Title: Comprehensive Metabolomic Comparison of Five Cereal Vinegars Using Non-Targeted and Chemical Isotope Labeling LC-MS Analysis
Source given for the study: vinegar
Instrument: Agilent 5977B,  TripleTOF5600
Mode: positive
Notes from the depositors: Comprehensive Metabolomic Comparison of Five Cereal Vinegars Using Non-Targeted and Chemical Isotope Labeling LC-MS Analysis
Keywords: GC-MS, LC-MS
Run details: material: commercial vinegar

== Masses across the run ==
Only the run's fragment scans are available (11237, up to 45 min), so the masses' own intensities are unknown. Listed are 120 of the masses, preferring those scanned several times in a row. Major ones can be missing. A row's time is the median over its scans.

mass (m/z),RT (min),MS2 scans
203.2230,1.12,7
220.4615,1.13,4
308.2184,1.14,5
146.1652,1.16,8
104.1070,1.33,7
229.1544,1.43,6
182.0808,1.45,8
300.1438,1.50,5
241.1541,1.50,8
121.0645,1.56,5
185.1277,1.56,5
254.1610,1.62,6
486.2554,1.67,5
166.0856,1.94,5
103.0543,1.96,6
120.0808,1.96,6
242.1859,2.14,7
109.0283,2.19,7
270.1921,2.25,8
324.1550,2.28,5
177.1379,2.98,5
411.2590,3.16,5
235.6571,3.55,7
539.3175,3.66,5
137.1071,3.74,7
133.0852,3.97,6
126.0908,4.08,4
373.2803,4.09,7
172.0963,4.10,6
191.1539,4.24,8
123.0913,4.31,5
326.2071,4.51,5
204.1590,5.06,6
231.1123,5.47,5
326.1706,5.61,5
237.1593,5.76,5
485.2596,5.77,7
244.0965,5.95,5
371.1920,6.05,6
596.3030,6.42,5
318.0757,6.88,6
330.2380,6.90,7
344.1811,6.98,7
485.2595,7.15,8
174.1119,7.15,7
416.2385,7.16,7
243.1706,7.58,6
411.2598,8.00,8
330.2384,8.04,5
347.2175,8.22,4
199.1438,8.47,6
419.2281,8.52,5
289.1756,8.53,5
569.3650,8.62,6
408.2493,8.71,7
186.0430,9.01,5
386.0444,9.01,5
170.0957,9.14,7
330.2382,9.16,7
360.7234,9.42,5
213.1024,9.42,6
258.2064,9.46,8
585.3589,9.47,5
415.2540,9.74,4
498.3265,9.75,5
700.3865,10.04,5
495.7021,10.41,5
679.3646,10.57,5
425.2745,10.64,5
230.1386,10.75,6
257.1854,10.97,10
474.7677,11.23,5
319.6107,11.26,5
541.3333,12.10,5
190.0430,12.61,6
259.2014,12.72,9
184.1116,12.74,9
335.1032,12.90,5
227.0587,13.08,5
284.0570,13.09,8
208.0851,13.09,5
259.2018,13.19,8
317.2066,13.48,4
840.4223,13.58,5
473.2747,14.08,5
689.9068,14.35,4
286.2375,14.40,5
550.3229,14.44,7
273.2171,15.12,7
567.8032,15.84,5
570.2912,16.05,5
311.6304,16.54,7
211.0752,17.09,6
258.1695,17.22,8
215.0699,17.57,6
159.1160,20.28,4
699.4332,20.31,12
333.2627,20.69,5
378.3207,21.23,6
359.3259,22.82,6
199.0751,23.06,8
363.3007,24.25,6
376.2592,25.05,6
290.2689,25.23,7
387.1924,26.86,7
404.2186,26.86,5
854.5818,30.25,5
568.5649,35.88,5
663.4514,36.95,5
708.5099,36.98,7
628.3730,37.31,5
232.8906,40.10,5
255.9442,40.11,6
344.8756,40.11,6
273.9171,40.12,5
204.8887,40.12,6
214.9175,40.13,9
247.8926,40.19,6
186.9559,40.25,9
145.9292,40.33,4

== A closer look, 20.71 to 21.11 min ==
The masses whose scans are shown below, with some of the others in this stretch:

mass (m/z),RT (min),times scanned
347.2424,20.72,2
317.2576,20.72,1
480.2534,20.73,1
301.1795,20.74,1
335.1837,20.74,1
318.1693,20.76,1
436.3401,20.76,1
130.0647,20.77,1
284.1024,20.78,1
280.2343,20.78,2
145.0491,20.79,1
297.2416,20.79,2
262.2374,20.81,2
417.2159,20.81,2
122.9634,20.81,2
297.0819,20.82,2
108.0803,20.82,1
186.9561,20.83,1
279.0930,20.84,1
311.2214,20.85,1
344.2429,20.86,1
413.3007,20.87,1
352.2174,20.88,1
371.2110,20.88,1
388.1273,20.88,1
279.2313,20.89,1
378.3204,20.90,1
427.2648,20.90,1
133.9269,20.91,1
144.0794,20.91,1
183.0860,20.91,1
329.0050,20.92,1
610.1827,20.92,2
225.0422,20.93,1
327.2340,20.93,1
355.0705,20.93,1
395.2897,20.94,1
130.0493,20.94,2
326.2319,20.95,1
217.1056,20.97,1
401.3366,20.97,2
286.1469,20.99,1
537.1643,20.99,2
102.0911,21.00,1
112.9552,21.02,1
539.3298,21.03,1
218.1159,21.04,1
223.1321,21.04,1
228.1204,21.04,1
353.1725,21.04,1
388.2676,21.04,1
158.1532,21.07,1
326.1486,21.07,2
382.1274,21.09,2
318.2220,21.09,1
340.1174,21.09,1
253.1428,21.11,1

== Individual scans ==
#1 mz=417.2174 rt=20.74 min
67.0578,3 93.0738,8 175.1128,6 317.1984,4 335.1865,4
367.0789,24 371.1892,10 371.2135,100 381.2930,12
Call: Precursor loses CH2O2 to 371.2135. Tentative formulas, best first: C26H29N2O3+, score 0.55. Top candidate: [M+H]+ of C26H28N2O3. Assuming C26H29N2O3+: fragments: 371.2135 C25H27N2O+, 175.1128 C12H15O+. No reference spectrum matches.

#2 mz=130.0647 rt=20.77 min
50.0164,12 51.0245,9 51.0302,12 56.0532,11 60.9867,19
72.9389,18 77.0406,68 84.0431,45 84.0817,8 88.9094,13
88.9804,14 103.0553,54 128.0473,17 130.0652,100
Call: Ion formula probably C9H8N+. This spectrum alone may not be enough to confirm it. Much of the strong signal is not assigned to this ion.

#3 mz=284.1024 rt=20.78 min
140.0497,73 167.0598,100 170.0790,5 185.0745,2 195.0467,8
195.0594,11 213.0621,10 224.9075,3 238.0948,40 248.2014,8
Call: Likely formula C15H13N3O3 ([M+H]+, ion C15H14N3O3+). A better scan would help confirm this.
Ranked candidates for C15H13N3O3 [M+H]+:
  2-(9H-pyrido[3,4-b]indole-3-carbonylamino)propanoic acid, CC(NC(=O)c1cc2c(cn1)[nH]c1ccccc12)C(=O)O: 0.43
  not listed: 0.57
Peak formulas, by exact mass:
  140.0497 = C10H6N+
  167.0598 = C11H7N2+

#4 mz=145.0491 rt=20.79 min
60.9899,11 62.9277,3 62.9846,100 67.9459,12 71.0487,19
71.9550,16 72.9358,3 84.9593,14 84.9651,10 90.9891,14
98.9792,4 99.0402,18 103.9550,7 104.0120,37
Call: The ion is C6H9O4+. Much of the strong signal is not assigned to this ion.

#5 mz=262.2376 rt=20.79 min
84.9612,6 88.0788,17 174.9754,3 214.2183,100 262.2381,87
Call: Likely formula C14H31NO3 ([M+H]+, ion C14H32NO3+).
Peak formulas, by exact mass:
  214.2183 = C13H28NO+ (CH4O2 lost)
  262.2381 = precursor

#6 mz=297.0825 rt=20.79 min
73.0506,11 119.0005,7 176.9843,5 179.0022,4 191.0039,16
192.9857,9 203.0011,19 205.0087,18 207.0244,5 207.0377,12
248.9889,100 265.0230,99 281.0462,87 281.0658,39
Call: Likely siloxane background ion.

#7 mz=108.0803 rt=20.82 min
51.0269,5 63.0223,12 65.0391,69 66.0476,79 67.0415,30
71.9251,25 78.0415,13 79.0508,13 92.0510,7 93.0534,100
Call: Precursor loses C2H7N to 63.0223. Small ions: 65.0391 C5H5+, 63.0223 C5H3+. Formula: undetermined. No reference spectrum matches.

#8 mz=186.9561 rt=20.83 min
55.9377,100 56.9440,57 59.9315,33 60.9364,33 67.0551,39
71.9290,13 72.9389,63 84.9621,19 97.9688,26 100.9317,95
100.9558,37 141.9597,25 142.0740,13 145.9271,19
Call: Likely inorganic or metal-containing ion.

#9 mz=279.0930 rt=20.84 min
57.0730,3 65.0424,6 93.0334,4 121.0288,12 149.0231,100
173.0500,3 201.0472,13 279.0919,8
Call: The ion is C18H16OP+. A better scan would help confirm this. Much of the strong signal is not assigned to this ion.

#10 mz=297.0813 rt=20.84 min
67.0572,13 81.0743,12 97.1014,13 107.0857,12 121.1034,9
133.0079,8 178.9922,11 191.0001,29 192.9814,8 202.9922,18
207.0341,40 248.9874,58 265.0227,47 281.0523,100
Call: Likely siloxane background ion.

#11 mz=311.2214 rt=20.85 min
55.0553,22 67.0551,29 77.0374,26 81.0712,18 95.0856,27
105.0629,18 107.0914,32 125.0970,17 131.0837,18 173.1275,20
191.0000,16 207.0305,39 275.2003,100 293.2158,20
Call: Likely formula C18H30O4 ([M+H]+, ion C18H31O4+).

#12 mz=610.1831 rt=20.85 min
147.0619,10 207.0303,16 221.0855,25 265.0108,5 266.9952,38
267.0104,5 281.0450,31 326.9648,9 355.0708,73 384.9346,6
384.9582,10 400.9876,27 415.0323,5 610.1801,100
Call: Likely siloxane background ion.

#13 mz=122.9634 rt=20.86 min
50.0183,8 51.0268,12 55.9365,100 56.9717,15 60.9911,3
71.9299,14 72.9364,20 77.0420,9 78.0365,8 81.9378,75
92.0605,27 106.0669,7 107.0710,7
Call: Likely inorganic or metal-containing ion.

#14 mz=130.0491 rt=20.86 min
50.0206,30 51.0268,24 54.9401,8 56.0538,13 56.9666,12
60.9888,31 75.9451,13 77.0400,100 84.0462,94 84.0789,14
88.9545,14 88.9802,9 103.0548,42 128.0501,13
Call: The ion is C5H8NO3+.

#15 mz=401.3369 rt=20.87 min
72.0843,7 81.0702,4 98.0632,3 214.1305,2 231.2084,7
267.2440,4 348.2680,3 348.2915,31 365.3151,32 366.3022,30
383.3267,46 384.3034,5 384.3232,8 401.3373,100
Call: Likely formula C22H44N2O4 ([M+H]+, ion C22H45N2O4+).
Peak formulas, by exact mass:
  81.0702 = C6H9+
  231.2084 = C12H27N2O2+
  267.2440 = C16H31N2O+
  348.2915 = C22H38NO2+ (2 H2O + NH3 lost)
  365.3151 = C22H41N2O2+ (2 H2O lost)
  366.3022 = C22H40NO3+ (H2O + NH3 lost)
  383.3267 = C22H43N2O3+ (H2O lost)
  401.3373 = precursor

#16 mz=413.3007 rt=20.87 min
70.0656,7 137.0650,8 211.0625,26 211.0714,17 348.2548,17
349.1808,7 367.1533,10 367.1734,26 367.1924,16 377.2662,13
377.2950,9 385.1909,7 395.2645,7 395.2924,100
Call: Precursor loses H2O to 395.2924. Tentative formulas, best first: C22H41N2O5+, score 0.74. Top candidate: [M+H]+ of C22H40N2O5. Assuming C22H41N2O5+: peaks explained: 395.2924 C22H39N2O4+, 348.2548 C21H34NO3+, 211.0714 C9H11N2O4+, 70.0656 C4H8N+. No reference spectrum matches.

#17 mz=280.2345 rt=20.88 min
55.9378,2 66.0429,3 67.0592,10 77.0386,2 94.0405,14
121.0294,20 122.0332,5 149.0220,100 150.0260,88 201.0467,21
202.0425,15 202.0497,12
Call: Ion formula probably C18H31O2+. The selected precursor is its M+1 isotope peak.

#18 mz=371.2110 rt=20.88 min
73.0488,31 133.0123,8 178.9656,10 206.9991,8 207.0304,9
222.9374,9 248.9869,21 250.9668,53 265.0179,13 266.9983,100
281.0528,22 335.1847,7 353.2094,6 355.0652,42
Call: Likely siloxane background ion.

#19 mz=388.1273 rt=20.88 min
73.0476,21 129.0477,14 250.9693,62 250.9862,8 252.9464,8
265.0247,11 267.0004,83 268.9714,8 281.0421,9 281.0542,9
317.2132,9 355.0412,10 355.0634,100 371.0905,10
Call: Likely siloxane background ion.

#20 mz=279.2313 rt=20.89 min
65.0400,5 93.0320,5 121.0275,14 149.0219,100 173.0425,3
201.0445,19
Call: The ion is C18H31O2+. A better scan would help confirm this. Much of the strong signal is not assigned to this ion.

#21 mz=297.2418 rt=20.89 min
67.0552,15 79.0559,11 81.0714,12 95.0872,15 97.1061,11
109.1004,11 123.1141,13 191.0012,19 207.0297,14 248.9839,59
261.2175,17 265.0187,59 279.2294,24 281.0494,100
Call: The ion is C18H33O3+. A better scan would help confirm this. Much of the strong signal is not assigned to this ion.

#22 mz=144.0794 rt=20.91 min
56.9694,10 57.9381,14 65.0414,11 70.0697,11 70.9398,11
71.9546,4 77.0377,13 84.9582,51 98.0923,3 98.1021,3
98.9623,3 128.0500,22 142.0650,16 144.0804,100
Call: Small ions: 142.0650 C10H8N+, 128.0500 C9H6N+. Formula: undetermined. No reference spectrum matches.

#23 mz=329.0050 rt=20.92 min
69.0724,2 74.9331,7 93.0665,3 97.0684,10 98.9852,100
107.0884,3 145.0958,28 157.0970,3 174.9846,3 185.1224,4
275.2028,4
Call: Tentative formulas, best first: C12H10O9P+, score 0.17. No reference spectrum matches.

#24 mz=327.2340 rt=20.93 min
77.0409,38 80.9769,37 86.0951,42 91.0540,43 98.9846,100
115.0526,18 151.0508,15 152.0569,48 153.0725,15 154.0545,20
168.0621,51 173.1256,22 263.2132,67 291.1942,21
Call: Small ions: 91.0540 C7H7+. Formula: undetermined. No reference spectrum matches.

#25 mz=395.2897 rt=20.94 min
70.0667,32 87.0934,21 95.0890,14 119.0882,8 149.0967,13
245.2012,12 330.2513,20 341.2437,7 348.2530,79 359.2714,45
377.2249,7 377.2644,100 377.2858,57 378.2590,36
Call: Ion formula probably C22H39N2O4+. This spectrum alone may not be enough to confirm it.

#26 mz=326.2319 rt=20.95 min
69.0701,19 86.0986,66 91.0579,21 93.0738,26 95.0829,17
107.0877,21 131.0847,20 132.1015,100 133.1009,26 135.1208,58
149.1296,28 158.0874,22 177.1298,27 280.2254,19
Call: The ion is C18H32NO4+. A better scan would help confirm this. Much of the strong signal is not assigned to this ion.

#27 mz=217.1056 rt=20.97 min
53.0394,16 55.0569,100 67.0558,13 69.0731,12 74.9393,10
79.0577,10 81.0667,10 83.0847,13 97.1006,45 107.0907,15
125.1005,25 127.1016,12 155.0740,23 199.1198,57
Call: Ion formula probably C10H17O5+. This spectrum alone may not be enough to confirm it. Much of the strong signal is not assigned to this ion.

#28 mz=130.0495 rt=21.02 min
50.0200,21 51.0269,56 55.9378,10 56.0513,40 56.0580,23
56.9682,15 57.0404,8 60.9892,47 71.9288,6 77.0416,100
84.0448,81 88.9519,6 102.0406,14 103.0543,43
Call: The ion is C5H8NO3+. Much of the strong signal is not assigned to this ion.

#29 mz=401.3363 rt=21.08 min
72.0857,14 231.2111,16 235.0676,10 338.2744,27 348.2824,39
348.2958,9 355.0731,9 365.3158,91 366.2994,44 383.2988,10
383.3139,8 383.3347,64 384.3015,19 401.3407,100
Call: Precursor loses H2O + NH3 to 366.2994, 2 H2O to 365.3158. Formula: undetermined. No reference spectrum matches.

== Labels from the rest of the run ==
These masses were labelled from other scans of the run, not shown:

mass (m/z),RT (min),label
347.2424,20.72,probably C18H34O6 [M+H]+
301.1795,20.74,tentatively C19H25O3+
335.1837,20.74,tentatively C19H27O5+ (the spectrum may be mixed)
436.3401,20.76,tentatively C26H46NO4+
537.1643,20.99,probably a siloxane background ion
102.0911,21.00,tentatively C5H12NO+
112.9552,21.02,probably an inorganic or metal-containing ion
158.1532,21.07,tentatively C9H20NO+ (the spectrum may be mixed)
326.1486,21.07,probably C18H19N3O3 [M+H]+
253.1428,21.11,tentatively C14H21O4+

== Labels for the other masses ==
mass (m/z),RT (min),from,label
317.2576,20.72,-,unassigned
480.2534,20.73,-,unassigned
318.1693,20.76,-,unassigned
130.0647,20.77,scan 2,tentatively C9H8N+ (the spectrum may be mixed)
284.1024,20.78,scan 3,probably C15H13N3O3 [M+H]+
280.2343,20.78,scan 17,perhaps an isotope peak of C18H31O2+
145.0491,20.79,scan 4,probably C6H9O4+ (the spectrum may be mixed)
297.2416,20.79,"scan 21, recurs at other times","probably C18H33O3+ (the spectrum may be mixed) (perhaps background, or a peak's tail)"
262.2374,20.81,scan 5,probably C14H31NO3 [M+H]+
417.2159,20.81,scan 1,unassigned
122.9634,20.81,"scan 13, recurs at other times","probably an inorganic or metal-containing ion (perhaps background, or a peak's tail)"
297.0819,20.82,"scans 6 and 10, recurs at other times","probably a siloxane background ion (perhaps background, or a peak's tail)"
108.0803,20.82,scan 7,unassigned
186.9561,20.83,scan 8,probably an inorganic or metal-containing ion
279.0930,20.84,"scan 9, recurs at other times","probably C18H16OP+ (the spectrum may be mixed) (perhaps background, or a peak's tail)"
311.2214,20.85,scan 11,probably C18H30O4 [M+H]+
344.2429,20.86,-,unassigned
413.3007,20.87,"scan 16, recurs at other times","unassigned (perhaps background, or a peak's tail)"
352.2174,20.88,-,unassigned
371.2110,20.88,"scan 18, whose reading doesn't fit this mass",unassigned
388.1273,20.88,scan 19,probably a siloxane background ion
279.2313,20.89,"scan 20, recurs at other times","probably C18H31O2+ (the spectrum may be mixed) (perhaps background, or a peak's tail)"
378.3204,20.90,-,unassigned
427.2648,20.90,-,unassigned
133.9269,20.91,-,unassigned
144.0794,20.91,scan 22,unassigned
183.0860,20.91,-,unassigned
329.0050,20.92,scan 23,unassigned
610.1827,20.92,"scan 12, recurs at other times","probably a siloxane background ion (perhaps background, or a peak's tail)"
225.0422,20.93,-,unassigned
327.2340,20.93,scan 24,unassigned
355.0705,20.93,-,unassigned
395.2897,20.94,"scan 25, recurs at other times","tentatively C22H39N2O4+ (perhaps background, or a peak's tail)"
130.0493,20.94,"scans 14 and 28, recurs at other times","probably C5H8NO3+ (perhaps background, or a peak's tail)"
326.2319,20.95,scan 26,probably C18H32NO4+ (the spectrum may be mixed)
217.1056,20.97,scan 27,tentatively C10H17O5+ (the spectrum may be mixed)
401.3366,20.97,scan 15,probably C22H44N2O4 [M+H]+
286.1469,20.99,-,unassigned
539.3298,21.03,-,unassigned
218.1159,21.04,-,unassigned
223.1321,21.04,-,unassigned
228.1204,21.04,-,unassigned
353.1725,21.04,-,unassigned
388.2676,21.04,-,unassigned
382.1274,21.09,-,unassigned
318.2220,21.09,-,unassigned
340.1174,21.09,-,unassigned